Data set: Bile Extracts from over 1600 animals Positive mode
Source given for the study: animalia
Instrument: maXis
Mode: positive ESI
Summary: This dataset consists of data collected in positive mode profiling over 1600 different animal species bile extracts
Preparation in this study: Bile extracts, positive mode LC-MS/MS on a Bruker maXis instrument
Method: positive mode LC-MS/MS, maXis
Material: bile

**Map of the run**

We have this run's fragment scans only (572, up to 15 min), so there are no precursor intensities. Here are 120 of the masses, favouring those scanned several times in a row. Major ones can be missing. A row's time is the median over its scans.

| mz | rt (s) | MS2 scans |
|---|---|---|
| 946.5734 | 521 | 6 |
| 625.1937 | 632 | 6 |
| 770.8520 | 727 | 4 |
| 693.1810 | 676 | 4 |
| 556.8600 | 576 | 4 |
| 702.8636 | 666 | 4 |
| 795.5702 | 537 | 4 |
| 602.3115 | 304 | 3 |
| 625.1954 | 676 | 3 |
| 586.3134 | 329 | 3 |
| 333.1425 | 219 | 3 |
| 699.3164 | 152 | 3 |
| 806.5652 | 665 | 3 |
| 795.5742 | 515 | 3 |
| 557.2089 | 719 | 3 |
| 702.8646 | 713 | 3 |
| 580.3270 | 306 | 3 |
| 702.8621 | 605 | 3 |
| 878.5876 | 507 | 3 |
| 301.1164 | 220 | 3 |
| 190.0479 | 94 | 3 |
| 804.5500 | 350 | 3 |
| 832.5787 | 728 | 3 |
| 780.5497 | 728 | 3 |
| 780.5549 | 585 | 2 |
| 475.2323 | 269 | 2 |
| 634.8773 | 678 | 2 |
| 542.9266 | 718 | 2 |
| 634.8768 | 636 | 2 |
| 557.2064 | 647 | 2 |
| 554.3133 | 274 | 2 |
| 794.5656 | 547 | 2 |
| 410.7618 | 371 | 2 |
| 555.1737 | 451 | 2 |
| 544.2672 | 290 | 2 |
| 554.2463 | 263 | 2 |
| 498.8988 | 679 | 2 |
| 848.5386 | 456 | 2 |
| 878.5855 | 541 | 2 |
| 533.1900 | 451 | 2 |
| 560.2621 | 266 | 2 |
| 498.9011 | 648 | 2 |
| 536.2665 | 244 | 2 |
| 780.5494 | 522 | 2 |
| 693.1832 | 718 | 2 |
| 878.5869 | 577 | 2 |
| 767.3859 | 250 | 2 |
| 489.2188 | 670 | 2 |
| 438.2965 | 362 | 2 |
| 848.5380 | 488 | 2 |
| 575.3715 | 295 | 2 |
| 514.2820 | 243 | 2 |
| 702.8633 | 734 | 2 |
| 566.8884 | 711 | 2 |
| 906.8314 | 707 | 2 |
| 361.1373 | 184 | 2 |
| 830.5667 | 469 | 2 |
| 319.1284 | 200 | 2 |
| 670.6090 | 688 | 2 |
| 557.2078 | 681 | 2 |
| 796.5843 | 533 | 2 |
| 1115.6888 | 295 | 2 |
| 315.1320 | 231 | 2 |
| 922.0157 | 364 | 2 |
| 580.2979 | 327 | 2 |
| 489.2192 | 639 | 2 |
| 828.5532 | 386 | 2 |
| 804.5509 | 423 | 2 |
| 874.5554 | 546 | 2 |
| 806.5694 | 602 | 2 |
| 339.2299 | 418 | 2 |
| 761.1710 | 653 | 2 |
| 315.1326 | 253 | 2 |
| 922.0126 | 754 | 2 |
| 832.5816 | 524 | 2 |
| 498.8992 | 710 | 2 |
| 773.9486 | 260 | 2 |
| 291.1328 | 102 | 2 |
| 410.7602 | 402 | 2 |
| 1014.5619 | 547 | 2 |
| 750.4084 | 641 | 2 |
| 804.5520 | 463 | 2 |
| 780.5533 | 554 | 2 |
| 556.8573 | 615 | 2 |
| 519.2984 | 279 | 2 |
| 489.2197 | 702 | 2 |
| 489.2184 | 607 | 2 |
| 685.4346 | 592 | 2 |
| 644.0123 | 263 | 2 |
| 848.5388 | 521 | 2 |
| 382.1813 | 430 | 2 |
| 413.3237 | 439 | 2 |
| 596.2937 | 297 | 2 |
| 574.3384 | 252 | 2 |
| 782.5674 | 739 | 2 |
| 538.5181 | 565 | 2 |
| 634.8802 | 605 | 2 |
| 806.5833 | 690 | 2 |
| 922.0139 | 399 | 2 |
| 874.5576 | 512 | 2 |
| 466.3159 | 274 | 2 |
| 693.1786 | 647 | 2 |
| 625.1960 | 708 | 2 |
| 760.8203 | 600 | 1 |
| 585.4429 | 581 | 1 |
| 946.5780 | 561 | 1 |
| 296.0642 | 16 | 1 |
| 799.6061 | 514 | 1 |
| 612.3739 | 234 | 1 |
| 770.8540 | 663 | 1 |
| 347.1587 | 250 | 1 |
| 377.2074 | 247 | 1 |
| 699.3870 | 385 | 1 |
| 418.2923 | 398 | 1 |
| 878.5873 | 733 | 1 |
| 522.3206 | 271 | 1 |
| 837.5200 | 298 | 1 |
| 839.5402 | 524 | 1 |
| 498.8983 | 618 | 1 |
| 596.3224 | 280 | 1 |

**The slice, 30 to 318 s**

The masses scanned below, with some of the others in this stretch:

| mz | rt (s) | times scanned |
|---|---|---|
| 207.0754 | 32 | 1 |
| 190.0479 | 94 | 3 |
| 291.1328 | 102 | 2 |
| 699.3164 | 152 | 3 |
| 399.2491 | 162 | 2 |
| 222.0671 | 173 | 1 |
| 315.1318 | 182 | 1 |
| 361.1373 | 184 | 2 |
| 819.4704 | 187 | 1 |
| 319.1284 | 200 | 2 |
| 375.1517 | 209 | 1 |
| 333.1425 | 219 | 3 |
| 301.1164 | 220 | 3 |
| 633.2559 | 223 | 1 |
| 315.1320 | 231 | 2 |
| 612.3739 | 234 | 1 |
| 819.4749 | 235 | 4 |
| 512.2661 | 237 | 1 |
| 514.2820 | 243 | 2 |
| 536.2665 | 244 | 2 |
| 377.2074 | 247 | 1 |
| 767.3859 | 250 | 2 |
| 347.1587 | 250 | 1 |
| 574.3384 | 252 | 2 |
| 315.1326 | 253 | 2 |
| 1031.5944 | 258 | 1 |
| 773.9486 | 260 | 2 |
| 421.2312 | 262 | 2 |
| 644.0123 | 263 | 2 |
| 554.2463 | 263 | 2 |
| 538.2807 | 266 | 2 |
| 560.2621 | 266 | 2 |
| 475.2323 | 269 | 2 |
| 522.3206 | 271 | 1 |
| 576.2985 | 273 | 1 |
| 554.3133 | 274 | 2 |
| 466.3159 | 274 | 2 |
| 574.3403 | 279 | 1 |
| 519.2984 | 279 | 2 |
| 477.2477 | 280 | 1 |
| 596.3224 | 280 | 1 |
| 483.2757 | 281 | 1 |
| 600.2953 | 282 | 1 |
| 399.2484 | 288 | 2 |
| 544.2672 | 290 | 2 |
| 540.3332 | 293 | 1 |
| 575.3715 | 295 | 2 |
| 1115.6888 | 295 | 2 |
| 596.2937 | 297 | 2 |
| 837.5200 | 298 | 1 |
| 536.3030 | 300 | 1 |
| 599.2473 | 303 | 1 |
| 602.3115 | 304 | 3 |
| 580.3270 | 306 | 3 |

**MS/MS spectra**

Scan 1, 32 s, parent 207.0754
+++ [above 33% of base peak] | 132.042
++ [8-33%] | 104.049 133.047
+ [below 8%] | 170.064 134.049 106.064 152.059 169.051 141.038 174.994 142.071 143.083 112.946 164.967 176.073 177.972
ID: C10H11N2O3+; most likely C10H10N2O3 as [M+H]+. No structure assigned. Estimated probability 0.76.
Annotated peaks: 104.049: C7H6N+ | 106.064: C7H8N+ | 132.042: C8H6NO+ loss of C2H5NO2

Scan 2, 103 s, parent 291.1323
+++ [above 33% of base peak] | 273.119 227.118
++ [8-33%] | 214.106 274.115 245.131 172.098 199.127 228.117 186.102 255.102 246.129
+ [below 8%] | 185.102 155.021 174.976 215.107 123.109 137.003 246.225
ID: Best ion formula, uncertain: C15H19N2O4+. A better scan would help confirm this.

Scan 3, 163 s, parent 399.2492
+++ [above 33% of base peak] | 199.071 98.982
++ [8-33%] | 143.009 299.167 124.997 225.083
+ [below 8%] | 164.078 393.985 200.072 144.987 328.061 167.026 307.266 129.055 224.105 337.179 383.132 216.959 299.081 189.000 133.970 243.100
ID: Likely Tri(butoxyethyl)phosphate, CCCCOCCOP(=O)(OCCOCCCC)OCCOCCCC or a close isomer (C18H39O7P, [M+H]+). Estimated probability 0.82. Class: Organic phosphoric acids and derivatives.
Annotated peaks: 129.055: C6H9O3+ | 143.009: C2H8O5P+ | 199.071: C6H16O5P+
Chance of each structure for C18H39O7P [M+H]+: Tri(butoxyethyl)phosphate, CCCCOCCOP(=O)(OCCOCCCC)OCCOCCCC: 43% | tris[1-(2-methylpropoxy)ethyl] phosphate, CC(C)COC(C)OP(=O)(OC(C)OCC(C)C)OC(C)OCC(C)C: 4% | other: 53%

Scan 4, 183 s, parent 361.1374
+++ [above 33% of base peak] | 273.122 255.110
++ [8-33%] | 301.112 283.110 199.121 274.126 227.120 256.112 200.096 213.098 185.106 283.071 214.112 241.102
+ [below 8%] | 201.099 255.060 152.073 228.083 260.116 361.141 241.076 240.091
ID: C18H21N2O6+; most likely C18H20N2O6 as [M+H]+. No structure assigned. Estimated probability 0.82.
Annotated peaks: 185.106: C12H13N2+ | 199.121: C13H15N2+ | 201.099: C12H13N2O+ | 213.098: C10H15NO4+• | 241.076: C17H9N2+ | 255.060: C10H11N2O6+ | 255.110: C15H15N2O2+ | 273.122: C15H17N2O3+ loss of C3H4O3 | 283.071: C15H11N2O4+

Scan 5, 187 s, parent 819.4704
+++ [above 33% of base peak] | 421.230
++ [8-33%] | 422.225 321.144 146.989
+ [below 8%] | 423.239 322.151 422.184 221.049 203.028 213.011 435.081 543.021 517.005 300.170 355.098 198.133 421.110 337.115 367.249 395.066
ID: Best ion formula, uncertain: C36H78NaO14P2+. Estimated probability 0.82.
Annotated peaks: 213.011: C3H11NaO7P+

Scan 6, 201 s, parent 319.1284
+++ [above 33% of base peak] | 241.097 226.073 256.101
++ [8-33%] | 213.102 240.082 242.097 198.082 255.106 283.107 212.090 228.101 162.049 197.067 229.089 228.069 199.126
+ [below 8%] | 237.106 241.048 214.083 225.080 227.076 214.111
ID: Best ion formula, uncertain: C16H19N2O5+. Another ion of the same compound would help confirm this.

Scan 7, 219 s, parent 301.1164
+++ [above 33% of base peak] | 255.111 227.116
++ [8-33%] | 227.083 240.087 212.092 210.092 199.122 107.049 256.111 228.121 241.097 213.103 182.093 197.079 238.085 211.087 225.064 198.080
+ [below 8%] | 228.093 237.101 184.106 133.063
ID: C16H17N2O4+; most likely C16H16N2O4 as [M+H]+. No structure assigned. Estimated probability 0.81.
Annotated peaks: 107.049: C7H7O+ | 133.063: C9H9O+ | 182.093: C10H14O3+• | 197.079: C10H13O4+ | 199.122: C13H15N2+ | 212.092: C13H12N2O+• | 225.064: C13H9N2O2+ loss of C3H8O2 | 227.116: C14H15N2O+ loss of C2H2O3 | 237.101: C15H13N2O+ loss of CH2O2 + H2O | 238.085: C15H12NO2+ loss of CH5NO2 | 240.087: C14H12N2O2+• | 241.097: C14H13N2O2+ loss of C2H4O2 | 255.111: C15H15N2O2+ loss of CH2O2

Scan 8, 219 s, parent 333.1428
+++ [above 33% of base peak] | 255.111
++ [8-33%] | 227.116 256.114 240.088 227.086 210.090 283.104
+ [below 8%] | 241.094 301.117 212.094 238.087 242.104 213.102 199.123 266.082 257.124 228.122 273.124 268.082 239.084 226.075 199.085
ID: C17H21N2O5+; most likely C17H20N2O5 as [M+H]+. No structure assigned. Estimated probability 0.90.
Annotated peaks: 210.090: C14H12NO+ | 227.116: C14H15N2O+ | 240.088: C14H12N2O2+• | 255.111: C15H15N2O2+ loss of C2H6O3 | 283.104: C16H15N2O3+ | 301.117: C16H17N2O4+ loss of CH4O

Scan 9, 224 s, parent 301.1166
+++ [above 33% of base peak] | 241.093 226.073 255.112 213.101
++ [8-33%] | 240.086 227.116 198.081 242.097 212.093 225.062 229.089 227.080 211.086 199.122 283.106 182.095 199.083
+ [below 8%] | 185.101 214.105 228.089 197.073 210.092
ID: C16H17N2O4+; most likely C16H16N2O4 as [M+H]+. No structure assigned. Estimated probability 0.76.
Annotated peaks: 182.095: C13H12N+ | 199.122: C13H15N2+ | 211.086: C13H11N2O+ loss of C3H6O3 | 212.093: C13H12N2O+• | 213.101: C13H13N2O+ loss of C3H4O3 | 225.062: C13H9N2O2+ loss of C3H8O2 | 226.073: C13H10N2O2+• | 227.080: C13H11N2O2+ loss of C3H6O2 | 227.116: C14H15N2O+ loss of C2H2O3 | 240.086: C14H12N2O2+• | 255.112: C15H15N2O2+ loss of CH2O2 | 283.106: C16H15N2O3+ loss of H2O

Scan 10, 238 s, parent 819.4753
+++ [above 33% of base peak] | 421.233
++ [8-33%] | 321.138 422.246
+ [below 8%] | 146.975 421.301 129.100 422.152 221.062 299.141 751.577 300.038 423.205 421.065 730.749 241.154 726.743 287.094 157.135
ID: Best ion formula, uncertain: C36H78NaO14P2+. Estimated probability 0.74.

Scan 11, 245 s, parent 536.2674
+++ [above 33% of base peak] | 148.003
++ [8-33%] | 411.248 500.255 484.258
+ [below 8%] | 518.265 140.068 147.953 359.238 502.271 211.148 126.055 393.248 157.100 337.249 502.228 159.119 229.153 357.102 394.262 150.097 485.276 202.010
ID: Best ion formula, uncertain: C26H43NNaO7S+. A better scan would help confirm this. Estimated probability 0.76.
Annotated peaks: 140.068: C5H11NNaO2+ | 157.100: C12H13+ | 159.119: C9H19S+ | 502.271: C26H41NNaO7+ loss of H2S

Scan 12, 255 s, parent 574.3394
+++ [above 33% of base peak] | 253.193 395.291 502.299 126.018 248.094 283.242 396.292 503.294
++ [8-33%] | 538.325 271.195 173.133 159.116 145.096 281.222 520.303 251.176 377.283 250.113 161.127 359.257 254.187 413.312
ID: Likely CC(CCC(O)C(C)C(=O)NCCS(=O)(=O)O)C1CCC2C3C(O)CC4CC(O)CCC4(C)C3CC(O)C12C or a close isomer (C29H51NO8S, [M+H]+). Estimated probability 0.78.
Annotated peaks: 126.018: C5H4NO3+ | 159.116: C12H15+ | 248.094: C10H18NO4S+ | 251.176: C19H23+ | 253.193: C19H25+ | 254.187: C18H24N+ | 281.222: C21H29+ | 395.291: C27H39O2+ | 520.303: C29H46NO5S+ loss of 3 H2O

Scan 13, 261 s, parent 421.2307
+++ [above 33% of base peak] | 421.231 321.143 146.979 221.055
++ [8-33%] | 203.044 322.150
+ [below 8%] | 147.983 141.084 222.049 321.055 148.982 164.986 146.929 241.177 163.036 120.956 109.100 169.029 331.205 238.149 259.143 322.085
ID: C18H39NaO7P+; most likely C18H39O7P as [M+Na]+. No structure assigned.

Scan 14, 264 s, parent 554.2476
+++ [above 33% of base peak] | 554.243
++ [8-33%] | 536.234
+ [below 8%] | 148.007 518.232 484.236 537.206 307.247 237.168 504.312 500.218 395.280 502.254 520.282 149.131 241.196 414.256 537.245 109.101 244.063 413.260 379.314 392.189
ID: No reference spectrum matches. No confident formula. Neutral losses: H2O to 536.234. Fragments with one fitting formula: 149.131 C11H17+, 109.101 C8H13+.

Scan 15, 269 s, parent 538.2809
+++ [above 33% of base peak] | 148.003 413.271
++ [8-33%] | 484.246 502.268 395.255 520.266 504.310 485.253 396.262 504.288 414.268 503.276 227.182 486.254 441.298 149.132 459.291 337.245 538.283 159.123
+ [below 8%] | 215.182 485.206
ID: C26H45NNaO7S+; most likely C26H45NO7S as [M+Na]+. No structure assigned. Estimated probability 0.85.
Annotated peaks: 148.003: C2H7NNaO3S+ | 149.132: C11H17+ | 215.182: C13H27S+ | 227.182: C14H27S+ | 414.268: C24H39NaO4+• | 441.298: C25H45O4S+ loss of CNNaO3 | 504.288: C26H43NNaO7+ loss of H2S | 520.266: C26H43NNaO6S+ loss of H2O
Chance of each structure for C26H45NO7S [M+Na]+: CC(CCC(=O)NCCS(=O)(=O)O)C1CCC2C3CC(O)C4CC(O)CCC4(C)C3CC(O)C12C: 6% | CC(CCC(=O)NCCS(=O)(=O)O)C1CCC2C3(O)CCC4CC(O)CCC4(C)C3CC(O)C12C: 6% | Taurocholic acid, CC(CCC(=O)NCCS(=O)(=O)O)C1CCC2C3C(O)CC4CC(O)CCC4(C)C3CC(O)C12C: 5% | CC(CCC(=O)NCCS(=O)(=O)O)C1CCC2C3C(O)CC4CC(O)CCC4(C)C3C(O)CC12C: 4% | other: 79%

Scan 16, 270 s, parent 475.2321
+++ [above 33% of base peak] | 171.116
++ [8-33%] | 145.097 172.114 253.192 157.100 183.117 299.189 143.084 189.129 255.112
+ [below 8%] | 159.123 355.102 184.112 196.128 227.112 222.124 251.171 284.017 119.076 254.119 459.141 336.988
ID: Best ion formula, uncertain: C26H35O8+. Estimated probability 0.55.
Annotated peaks: 143.084: C11H11+ | 157.100: C12H13+ | 171.116: C13H15+ | 227.112: C8H19O7+ | 253.192: C19H25+

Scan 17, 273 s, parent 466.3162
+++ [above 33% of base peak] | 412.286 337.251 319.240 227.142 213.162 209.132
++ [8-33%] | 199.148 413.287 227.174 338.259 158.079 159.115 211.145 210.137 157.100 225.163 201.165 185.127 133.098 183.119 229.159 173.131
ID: [M+H]+ of C26H43NO6, probably glycocholic acid, CC(CCC(=O)NCC(=O)O)C1CCC2C3C(O)CC4CC(O)CCC4(C)C3CC(O)C12C. Estimated probability 0.74. Class: Steroids and steroid derivatives.
Annotated peaks: 157.100: C12H13+ | 158.079: C7H12NO3+ from *C(C)CCC(=O)NCC(=O)O | 159.115: C12H15+ | 173.131: C13H17+ | 209.132: C16H17+ | 211.145: C16H19+ | 213.162: C16H21+ | 225.163: C17H21+ | 227.142: C16H19O+ | 319.240: C24H31+ | 337.251: C24H33O+ | 338.259: C24H34O+•
Chance of each structure for C26H43NO6 [M+H]+: glycocholic acid, CC(CCC(=O)NCC(=O)O)C1CCC2C3C(O)CC4CC(O)CCC4(C)C3CC(O)C12C: 74% | other: 26%

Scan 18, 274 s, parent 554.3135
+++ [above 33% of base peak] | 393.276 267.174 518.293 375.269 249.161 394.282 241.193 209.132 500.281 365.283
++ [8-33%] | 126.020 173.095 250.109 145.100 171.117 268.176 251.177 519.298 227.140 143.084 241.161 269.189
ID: C29H48NO7S+; most likely C29H47NO7S as [M+H]+. No structure assigned. Estimated probability 0.77.
Annotated peaks: 126.020: C2H8NO3S+ | 143.084: C11H11+ | 145.100: C11H13+ | 173.095: C12H13O+ | 209.132: C16H17+ | 227.140: C16H19O+ | 241.161: C14H25OS+ | 241.193: C18H25+ | 249.161: C19H21+ | 250.109: C10H20NO4S+ | 251.177: C19H23+ | 500.281: C29H42NO4S+ loss of 3 H2O | 518.293: C29H44NO5S+ loss of 2 H2O
Chance of each structure for C29H47NO7S [M+H]+: CC(CCCC(C)C1CCC2C3C(O)CC4=CC(=O)CCC4(C)C3CC(O)C12C)C(=O)NCCS(=O)(=O)O (in silico): 17% | other: 83%

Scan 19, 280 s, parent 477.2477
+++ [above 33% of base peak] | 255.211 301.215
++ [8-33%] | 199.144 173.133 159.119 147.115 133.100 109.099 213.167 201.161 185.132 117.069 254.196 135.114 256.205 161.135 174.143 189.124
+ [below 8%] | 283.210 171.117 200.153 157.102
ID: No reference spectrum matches. No confident formula. Neutral losses: C6H8O6 to 301.215. Fragments with one fitting formula: 133.100 C10H13+, 117.069 C9H9+.

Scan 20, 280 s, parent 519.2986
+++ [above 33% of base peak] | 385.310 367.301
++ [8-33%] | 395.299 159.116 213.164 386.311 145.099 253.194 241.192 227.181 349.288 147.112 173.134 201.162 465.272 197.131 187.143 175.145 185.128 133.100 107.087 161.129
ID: Likely CC(CCC(CCO)OS(=O)(=O)O)C1CCC2C3C(O)CC4CC(O)CCC4(C)C3CC(O)C12C or a close isomer (C26H46O8S, [M+H]+). Estimated probability 0.88. Class: Steroids and steroid derivatives.
Annotated peaks: 133.100: C10H13+ | 145.099: C11H13+ | 159.116: C12H15+ | 173.134: C10H21S+ | 197.131: C15H17+ | 201.162: C15H21+ | 213.164: C13H25S+ | 227.181: C14H27S+ | 241.192: C18H25+ | 253.194: C19H25+ | 349.288: C23H41S+ | 367.301: C23H43OS+ | 385.310: C23H45O2S+ | 395.299: C20H43O7+

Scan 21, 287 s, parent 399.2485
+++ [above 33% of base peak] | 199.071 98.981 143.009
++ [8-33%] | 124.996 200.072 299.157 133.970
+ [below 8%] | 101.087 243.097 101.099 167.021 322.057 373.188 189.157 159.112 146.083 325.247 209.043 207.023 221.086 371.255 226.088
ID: Tentatively Tri(butoxyethyl)phosphate, CCCCOCCOP(=O)(OCCOCCCC)OCCOCCCC (C18H39O7P, [M+H]+). A better scan would help confirm this. Estimated probability 0.52.
Annotated peaks: 143.009: C2H8O5P+ | 199.071: C6H16O5P+ | 243.097: C8H20O6P+ | 299.157: C12H28O6P+ | 325.247: C16H38O4P+ loss of C2H2O3 | 371.255: C17H40O6P+ loss of CO
Chance of each structure for C18H39O7P [M+H]+: Tri(butoxyethyl)phosphate, CCCCOCCOP(=O)(OCCOCCCC)OCCOCCCC: 58% | tris[1-(2-methylpropoxy)ethyl] phosphate, CC(C)COC(C)OP(=O)(OC(C)OCC(C)C)OC(C)OCC(C)C: 11% | other: 31%

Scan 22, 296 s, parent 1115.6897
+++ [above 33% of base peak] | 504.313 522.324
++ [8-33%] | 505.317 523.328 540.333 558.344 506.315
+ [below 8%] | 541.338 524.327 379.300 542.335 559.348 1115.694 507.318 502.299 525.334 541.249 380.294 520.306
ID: Composition C58H103N2O14S2+; not identified further.

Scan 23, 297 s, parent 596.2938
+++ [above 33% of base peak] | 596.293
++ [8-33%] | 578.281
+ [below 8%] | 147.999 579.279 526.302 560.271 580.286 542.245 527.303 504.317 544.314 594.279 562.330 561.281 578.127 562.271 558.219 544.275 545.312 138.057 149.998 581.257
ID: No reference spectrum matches. No confident formula. Neutral losses: H2O to 578.281, 2 H2O to 560.271.

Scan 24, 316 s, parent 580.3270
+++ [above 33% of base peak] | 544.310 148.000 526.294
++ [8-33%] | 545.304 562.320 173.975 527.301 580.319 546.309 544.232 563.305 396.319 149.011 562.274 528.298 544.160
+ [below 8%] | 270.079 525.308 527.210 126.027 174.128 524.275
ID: Best ion formula, uncertain: C29H51NNaO7S+.

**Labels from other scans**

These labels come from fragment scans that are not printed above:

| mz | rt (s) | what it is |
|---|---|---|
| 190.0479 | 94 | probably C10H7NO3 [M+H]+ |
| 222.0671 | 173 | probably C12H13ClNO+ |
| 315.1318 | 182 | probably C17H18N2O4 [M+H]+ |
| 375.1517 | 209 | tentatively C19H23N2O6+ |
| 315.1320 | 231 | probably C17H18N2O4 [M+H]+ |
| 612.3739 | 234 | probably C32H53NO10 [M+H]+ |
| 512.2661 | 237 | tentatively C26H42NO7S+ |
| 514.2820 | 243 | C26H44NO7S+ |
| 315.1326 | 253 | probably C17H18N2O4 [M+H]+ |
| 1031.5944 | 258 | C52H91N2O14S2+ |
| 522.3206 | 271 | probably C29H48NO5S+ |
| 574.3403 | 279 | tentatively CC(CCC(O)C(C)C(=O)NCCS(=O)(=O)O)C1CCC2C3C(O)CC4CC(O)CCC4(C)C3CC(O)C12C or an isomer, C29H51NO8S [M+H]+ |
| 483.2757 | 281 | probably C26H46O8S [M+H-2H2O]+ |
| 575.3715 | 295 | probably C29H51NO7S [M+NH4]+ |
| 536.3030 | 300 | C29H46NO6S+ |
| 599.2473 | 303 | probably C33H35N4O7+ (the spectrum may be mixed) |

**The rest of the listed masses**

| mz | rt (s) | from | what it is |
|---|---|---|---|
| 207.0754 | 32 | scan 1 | probably C10H10N2O3 [M+H]+ |
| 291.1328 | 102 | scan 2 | tentatively C15H19N2O4+ |
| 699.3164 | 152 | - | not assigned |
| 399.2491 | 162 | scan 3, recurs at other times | likely Tri(butoxyethyl)phosphate or an isomer, C18H39O7P [M+H]+, usually a lab contaminant (perhaps background, or a peak's tail) |
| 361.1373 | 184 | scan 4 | probably C18H20N2O6 [M+H]+ |
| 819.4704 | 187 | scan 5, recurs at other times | tentatively C36H78NaO14P2+ (perhaps background, or a peak's tail) |
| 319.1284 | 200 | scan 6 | tentatively C16H19N2O5+ |
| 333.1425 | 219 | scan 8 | probably C17H20N2O5 [M+H]+ |
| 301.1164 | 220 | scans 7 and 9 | probably C16H16N2O4 [M+H]+ |
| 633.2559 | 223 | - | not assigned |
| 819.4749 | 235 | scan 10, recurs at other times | tentatively C36H78NaO14P2+ (perhaps background, or a peak's tail) |
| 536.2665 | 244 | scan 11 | tentatively C26H43NNaO7S+ |
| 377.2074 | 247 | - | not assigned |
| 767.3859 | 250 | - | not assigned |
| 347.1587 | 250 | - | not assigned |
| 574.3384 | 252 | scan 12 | likely CC(CCC(O)C(C)C(=O)NCCS(=O)(=O)O)C1CCC2C3C(O)CC4CC(O)CCC4(C)C3CC(O)C12C or an isomer, C29H51NO8S [M+H]+ |
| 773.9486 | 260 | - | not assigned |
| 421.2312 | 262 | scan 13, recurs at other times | probably C18H39O7P [M+Na]+ (perhaps background, or a peak's tail) |
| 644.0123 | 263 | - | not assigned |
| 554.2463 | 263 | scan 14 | not assigned |
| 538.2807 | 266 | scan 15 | probably C26H45NO7S [M+Na]+ |
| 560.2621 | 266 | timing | probably [M+2Na-H]+ of the molecule that gives 538.2807 (C26H45NO7S) |
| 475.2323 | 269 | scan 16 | tentatively C26H35O8+ |
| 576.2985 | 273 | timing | probably [M+Na]+ of the molecule that gives 554.3133 (C29H47NO7S) |
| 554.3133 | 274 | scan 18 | probably C29H47NO7S [M+H]+ |
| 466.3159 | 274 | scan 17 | likely glycocholic acid, C26H43NO6 [M+H]+ |
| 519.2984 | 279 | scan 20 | likely CC(CCC(CCO)OS(=O)(=O)O)C1CCC2C3C(O)CC4CC(O)CCC4(C)C3CC(O)C12C or an isomer, C26H46O8S [M+H]+ |
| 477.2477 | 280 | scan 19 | not assigned |
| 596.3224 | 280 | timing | probably [M+Na]+ of the molecule that gives 574.3403 (C29H51NO8S) |
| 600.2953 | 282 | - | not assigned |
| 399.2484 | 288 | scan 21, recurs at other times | tentatively Tri(butoxyethyl)phosphate, C18H39O7P [M+H]+, usually a lab contaminant (perhaps background, or a peak's tail) |
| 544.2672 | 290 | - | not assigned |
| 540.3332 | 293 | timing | probably [M+H-H2O]+ of the molecule that gives 575.3715 (C29H51NO7S) |
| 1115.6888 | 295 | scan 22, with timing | probably [2M+H]+ of the molecule that gives 575.3715 (C29H51NO7S) |
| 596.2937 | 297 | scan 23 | not assigned |
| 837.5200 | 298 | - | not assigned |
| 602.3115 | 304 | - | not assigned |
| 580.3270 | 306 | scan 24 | tentatively C29H51NNaO7S+ |

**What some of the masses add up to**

- At 266 s, 2 masses probably come from one molecule, C26H45NO7S: 538.2807 [M+Na]+ and 560.2621 [M+2Na-H]+.
- At 274 s, 2 masses probably come from one molecule, C29H47NO7S: 554.3133 [M+H]+ and 576.2985 [M+Na]+.
- At 279 s, 2 masses probably come from one molecule, tentatively CC(CCC(O)C(C)C(=O)NCCS(=O)(=O)O)C1CCC2C3C(O)CC4CC(O)CCC4(C)C3CC(O)C12C or an isomer (C29H51NO8S): 574.3403 [M+H]+ and 596.3224 [M+Na]+.
- At 295 s, 3 masses probably come from one molecule, C29H51NO7S: 575.3715 [M+NH4]+, 540.3332 [M+H-H2O]+ and 1115.6888 [2M+H]+.